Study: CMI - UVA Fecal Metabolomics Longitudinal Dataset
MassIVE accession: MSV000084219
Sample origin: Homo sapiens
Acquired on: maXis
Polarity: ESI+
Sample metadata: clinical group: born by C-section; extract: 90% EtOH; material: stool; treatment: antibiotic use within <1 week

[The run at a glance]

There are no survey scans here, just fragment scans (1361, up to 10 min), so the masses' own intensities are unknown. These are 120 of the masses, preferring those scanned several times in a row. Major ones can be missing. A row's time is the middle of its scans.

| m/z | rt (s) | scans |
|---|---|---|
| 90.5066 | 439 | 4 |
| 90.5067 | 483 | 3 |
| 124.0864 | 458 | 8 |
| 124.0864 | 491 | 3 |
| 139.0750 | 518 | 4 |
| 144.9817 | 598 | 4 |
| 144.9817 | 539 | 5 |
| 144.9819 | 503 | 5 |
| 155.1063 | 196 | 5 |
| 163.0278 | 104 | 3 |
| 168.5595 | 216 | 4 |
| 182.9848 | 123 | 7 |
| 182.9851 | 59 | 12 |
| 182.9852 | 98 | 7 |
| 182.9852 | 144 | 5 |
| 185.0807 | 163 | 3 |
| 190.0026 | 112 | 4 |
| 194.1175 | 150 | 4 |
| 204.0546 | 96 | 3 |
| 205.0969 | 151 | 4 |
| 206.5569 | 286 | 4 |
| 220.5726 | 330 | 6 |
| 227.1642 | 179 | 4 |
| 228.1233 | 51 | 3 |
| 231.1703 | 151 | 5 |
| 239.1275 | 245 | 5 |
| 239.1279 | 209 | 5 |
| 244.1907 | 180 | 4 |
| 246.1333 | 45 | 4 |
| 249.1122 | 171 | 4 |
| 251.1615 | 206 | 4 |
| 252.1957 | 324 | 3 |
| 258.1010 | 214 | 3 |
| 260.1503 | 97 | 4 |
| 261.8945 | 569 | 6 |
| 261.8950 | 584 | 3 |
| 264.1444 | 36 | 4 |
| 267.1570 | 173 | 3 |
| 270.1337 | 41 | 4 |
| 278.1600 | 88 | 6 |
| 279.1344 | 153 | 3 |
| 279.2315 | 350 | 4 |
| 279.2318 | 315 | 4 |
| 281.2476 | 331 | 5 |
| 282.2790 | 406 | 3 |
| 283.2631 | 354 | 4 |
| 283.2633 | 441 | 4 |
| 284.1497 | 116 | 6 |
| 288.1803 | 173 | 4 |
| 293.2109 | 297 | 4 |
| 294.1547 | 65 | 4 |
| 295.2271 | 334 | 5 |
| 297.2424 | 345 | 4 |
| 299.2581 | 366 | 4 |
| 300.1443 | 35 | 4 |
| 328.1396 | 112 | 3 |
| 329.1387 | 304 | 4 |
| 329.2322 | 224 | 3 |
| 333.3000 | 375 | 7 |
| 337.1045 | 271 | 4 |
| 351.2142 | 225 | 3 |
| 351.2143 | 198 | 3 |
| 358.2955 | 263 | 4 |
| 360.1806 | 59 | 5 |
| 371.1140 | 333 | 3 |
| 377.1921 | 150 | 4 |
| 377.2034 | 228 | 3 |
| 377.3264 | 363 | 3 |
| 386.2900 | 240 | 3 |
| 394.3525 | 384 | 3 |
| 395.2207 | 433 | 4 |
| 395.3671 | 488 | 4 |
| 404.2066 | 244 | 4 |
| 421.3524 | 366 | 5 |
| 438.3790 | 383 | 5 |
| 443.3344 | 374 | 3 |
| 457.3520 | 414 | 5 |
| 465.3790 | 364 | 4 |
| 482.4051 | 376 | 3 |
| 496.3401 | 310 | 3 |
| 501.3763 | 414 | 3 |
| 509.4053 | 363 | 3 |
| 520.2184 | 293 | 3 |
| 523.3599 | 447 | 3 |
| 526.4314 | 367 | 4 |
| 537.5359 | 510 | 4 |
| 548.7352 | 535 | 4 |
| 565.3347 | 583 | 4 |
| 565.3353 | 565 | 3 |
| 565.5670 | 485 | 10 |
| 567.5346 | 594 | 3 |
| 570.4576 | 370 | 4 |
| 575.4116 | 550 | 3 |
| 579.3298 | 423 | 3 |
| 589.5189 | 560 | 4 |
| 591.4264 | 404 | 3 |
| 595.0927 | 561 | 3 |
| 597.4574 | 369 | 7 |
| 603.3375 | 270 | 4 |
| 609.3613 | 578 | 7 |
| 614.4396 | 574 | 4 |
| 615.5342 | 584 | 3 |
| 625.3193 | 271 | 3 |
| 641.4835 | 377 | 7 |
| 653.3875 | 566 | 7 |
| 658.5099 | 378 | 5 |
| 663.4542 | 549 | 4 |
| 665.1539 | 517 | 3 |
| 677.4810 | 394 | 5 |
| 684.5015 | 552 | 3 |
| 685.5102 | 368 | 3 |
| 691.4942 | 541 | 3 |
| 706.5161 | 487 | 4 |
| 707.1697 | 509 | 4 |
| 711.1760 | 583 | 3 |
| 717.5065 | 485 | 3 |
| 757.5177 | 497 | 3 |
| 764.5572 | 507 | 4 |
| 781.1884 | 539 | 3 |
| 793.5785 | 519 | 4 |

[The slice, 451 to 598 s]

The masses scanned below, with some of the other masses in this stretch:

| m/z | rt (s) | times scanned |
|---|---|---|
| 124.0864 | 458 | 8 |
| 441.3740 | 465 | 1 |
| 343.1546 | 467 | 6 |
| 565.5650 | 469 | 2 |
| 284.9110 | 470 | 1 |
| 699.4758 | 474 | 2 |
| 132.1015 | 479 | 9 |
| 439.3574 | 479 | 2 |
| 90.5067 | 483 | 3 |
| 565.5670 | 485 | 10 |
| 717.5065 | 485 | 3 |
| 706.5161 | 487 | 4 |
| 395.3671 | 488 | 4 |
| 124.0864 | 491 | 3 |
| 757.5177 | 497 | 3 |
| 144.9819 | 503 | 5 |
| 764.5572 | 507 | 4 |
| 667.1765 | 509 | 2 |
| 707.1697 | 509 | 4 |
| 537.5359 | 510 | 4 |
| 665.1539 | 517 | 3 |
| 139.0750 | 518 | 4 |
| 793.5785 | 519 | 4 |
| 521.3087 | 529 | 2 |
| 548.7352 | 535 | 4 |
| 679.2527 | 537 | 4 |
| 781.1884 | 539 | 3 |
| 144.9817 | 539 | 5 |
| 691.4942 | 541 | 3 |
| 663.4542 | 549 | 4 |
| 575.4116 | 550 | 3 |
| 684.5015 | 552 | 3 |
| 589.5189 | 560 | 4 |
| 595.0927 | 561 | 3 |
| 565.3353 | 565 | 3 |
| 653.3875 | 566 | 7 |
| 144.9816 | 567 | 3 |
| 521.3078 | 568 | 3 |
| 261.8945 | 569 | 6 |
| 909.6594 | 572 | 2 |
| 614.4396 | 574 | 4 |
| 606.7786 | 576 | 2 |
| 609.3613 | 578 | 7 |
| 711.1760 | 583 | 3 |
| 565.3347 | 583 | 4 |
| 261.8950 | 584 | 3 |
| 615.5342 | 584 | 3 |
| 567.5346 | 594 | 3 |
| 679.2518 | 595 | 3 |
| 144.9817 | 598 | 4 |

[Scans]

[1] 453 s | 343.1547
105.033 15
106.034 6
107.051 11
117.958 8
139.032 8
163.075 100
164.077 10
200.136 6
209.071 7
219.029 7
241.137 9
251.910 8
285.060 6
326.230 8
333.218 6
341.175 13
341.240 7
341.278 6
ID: Assigned product ions: 163.075 C10H11O2+, 105.033 C7H5O+. [M+H]+ of C20H22O5; a weak lead is Di(propylene glycol) dibenzoate, CC(COCC(C)OC(=O)c1ccccc1)OC(=O)c1ccccc1 or something close to it.
Chance of each structure for C20H22O5 [M+H]+:
- Di(propylene glycol) dibenzoate, CC(COCC(C)OC(=O)c1ccccc1)OC(=O)c1ccccc1 32%
- not listed 68%

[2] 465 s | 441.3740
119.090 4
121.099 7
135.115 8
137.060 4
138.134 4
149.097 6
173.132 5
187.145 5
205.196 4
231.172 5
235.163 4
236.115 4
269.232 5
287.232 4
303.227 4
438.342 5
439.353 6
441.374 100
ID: Best ion formula, uncertain: C30H49O2+. This scan alone may not settle the call.

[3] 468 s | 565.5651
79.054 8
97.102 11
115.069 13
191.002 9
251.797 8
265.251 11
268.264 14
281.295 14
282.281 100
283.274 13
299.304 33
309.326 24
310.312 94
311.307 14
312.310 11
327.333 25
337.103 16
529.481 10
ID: The ion is C36H73N2O2+. This scan alone may not settle the call.

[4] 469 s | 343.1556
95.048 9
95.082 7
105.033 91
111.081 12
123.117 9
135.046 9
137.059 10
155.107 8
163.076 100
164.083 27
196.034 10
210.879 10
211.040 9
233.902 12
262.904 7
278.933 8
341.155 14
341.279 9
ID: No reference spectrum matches. No formula scored well. Low-mass fragments fit 155.107 C9H15O2+, 123.117 C9H15+, 105.033 C7H5O+. Possible markers: 105.033 (benzoyl).

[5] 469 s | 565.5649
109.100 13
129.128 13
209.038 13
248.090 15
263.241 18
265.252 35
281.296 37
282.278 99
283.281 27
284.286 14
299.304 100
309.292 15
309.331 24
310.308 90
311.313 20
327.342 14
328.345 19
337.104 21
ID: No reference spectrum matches. No formula scored well. Low-mass fragments fit 129.128 C8H17O+.

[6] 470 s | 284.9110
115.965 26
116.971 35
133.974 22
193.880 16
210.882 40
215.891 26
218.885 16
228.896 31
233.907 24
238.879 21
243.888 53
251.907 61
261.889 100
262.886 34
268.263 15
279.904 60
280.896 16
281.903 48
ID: Likely inorganic or metal-containing ion.

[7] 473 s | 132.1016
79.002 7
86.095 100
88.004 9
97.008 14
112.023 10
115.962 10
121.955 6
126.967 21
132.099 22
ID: The ion is C6H14NO2+. This scan alone may not settle the call.

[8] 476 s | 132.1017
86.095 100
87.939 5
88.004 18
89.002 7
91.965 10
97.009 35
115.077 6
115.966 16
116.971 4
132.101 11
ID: The ion is C6H14NO2+. This scan alone may not settle the call.

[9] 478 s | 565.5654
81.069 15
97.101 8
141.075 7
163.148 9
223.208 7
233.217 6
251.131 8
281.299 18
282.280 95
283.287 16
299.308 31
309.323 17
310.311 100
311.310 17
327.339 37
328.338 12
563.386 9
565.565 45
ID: The ion is C36H73N2O2+. This scan alone may not settle the call.

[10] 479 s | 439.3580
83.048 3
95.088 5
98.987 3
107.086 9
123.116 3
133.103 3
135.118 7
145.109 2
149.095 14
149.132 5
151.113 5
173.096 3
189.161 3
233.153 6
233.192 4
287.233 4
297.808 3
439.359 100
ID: Best ion formula, uncertain: C30H47O2+. This scan alone may not settle the call.

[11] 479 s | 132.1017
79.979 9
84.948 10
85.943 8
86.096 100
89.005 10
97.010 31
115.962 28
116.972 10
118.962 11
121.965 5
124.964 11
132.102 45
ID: [M+H]+ of C6H13NO2; a weak lead is Leucine, CC(C)CC(N)C(=O)O or something close to it.

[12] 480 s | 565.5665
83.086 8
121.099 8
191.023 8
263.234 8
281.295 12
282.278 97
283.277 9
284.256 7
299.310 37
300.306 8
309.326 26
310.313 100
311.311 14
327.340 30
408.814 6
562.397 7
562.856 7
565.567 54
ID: The ion is C36H73N2O2+. This scan alone may not settle the call.

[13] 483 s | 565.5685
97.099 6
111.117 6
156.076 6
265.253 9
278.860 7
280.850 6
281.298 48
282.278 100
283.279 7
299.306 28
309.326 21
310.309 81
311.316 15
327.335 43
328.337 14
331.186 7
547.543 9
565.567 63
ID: [M+H]+ of C36H72N2O2; probably N-[2-(hexadecanoylamino)ethyl]octadecanamide, CCCCCCCCCCCCCCCCCC(=O)NCCNC(=O)CCCCCCCCCCCCCCC or a near isomer. Class: Fatty Acyls. This scan alone may not settle the call.

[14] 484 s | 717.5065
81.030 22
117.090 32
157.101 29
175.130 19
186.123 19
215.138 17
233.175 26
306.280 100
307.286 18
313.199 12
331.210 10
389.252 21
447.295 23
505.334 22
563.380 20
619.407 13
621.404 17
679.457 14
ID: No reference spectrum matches. No formula scored well. Low-mass fragments fit 157.101 C12H13+.

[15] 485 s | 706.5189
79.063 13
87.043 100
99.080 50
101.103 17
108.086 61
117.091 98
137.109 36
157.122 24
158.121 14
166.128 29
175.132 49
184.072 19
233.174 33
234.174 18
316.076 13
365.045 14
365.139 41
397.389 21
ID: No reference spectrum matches. No formula scored well. Low-mass fragments fit 157.122 C9H17O2+, 117.091 C6H13O2+, 99.080 C6H11O+.

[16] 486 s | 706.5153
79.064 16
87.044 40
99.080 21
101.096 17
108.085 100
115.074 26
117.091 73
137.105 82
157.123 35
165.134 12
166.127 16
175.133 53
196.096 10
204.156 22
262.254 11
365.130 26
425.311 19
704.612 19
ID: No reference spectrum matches. No formula scored well. Low-mass fragments fit 117.091 C6H13O2+, 101.096 C6H13O+.

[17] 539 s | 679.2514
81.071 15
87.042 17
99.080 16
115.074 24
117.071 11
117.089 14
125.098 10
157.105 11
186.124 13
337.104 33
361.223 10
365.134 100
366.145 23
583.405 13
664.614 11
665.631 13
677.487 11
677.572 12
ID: Best ion formula, uncertain: C36H35N6O8+. This scan alone may not settle the call.

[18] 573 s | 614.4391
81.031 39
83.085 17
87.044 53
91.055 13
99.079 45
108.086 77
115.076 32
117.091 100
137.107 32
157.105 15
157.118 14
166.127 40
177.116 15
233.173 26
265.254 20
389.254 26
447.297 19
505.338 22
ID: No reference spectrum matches. No formula scored well. Low-mass fragments fit 137.107 C8H13N2+, 117.091 C6H13O2+, 87.044 C4H7O2+, 83.085 C6H11+.

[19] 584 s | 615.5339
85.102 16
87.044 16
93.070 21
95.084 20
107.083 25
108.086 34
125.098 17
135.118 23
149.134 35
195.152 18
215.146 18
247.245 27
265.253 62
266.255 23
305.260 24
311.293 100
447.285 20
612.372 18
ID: Fragments: 265.253 C18H33O+, 93.070 C7H9+, 87.044 C4H7O2+. Best ion formula, uncertain: C40H71O4+. Much of the strong signal is not assigned to this ion.

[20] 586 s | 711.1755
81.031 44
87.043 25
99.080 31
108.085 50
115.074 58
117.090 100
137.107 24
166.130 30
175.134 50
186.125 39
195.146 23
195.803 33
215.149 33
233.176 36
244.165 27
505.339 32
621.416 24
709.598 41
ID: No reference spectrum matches. No formula scored well. Low-mass fragments fit 137.107 C8H13N2+, 99.080 C6H11O+.

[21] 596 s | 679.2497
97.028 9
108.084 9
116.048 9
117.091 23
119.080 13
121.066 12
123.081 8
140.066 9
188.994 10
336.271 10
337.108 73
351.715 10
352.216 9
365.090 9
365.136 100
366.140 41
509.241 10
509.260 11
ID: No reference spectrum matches. No formula scored well. Low-mass fragments fit 117.091 C6H13O2+, 97.028 C5H5O2+.

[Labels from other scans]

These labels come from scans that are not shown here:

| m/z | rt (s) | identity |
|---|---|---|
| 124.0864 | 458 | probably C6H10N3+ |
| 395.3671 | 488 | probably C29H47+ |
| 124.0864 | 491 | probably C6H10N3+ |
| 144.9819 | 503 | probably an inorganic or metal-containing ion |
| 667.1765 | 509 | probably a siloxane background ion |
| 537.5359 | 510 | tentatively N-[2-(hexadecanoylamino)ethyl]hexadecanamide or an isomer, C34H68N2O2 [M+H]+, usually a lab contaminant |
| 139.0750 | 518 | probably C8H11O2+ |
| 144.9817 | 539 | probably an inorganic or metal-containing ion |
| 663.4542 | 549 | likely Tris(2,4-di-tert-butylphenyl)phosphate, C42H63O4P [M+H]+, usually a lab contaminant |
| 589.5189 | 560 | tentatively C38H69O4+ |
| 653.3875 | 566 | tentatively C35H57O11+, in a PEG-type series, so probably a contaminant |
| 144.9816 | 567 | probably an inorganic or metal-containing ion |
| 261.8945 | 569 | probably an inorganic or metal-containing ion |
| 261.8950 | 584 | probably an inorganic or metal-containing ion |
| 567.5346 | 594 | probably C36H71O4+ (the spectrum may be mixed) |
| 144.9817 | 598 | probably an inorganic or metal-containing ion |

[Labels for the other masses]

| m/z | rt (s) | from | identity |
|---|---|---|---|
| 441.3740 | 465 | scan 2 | tentatively C30H49O2+ |
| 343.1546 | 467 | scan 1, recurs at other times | tentatively Di(propylene glycol) dibenzoate or an isomer, C20H22O5 [M+H]+, usually a lab contaminant (perhaps background, or a peak's tail) |
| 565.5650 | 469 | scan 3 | probably C36H73N2O2+ |
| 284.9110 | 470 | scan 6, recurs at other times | probably an inorganic or metal-containing ion (perhaps background, or a peak's tail) |
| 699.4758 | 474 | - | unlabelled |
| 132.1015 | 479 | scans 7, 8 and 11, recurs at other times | tentatively Leucine or an isomer, C6H13NO2 [M+H]+ (perhaps background, or a peak's tail) |
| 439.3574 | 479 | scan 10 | tentatively C30H47O2+ |
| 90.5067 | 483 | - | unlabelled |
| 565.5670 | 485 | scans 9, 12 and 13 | likely N-[2-(hexadecanoylamino)ethyl]octadecanamide or an isomer, C36H72N2O2 [M+H]+, usually a lab contaminant |
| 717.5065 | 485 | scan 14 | unlabelled |
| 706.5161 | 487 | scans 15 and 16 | unlabelled |
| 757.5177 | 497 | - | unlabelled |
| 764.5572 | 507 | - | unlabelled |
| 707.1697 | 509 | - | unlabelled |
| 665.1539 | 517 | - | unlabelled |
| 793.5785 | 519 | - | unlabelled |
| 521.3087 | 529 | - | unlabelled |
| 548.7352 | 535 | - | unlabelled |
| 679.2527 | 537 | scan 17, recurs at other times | tentatively C36H35N6O8+ (perhaps background, or a peak's tail) |
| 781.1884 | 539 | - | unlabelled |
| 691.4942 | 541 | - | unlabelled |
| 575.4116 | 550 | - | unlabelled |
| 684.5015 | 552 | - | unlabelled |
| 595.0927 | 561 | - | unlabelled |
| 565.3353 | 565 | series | likely a PEG-type polymer or detergent, in a series 44.026 Da apart in neutral mass |
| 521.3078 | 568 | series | likely a PEG-type polymer or detergent, in a series 44.026 Da apart in neutral mass |
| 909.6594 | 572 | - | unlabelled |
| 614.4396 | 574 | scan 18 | unlabelled |
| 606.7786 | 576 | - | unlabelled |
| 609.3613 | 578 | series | likely a PEG-type polymer or detergent, in a series 44.026 Da apart in neutral mass |
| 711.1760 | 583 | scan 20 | unlabelled |
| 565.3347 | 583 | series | likely a PEG-type polymer or detergent, in a series 44.026 Da apart in neutral mass |
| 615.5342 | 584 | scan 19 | tentatively C40H71O4+ (the spectrum may be mixed) |
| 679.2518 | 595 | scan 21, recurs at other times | unlabelled (perhaps background, or a peak's tail) |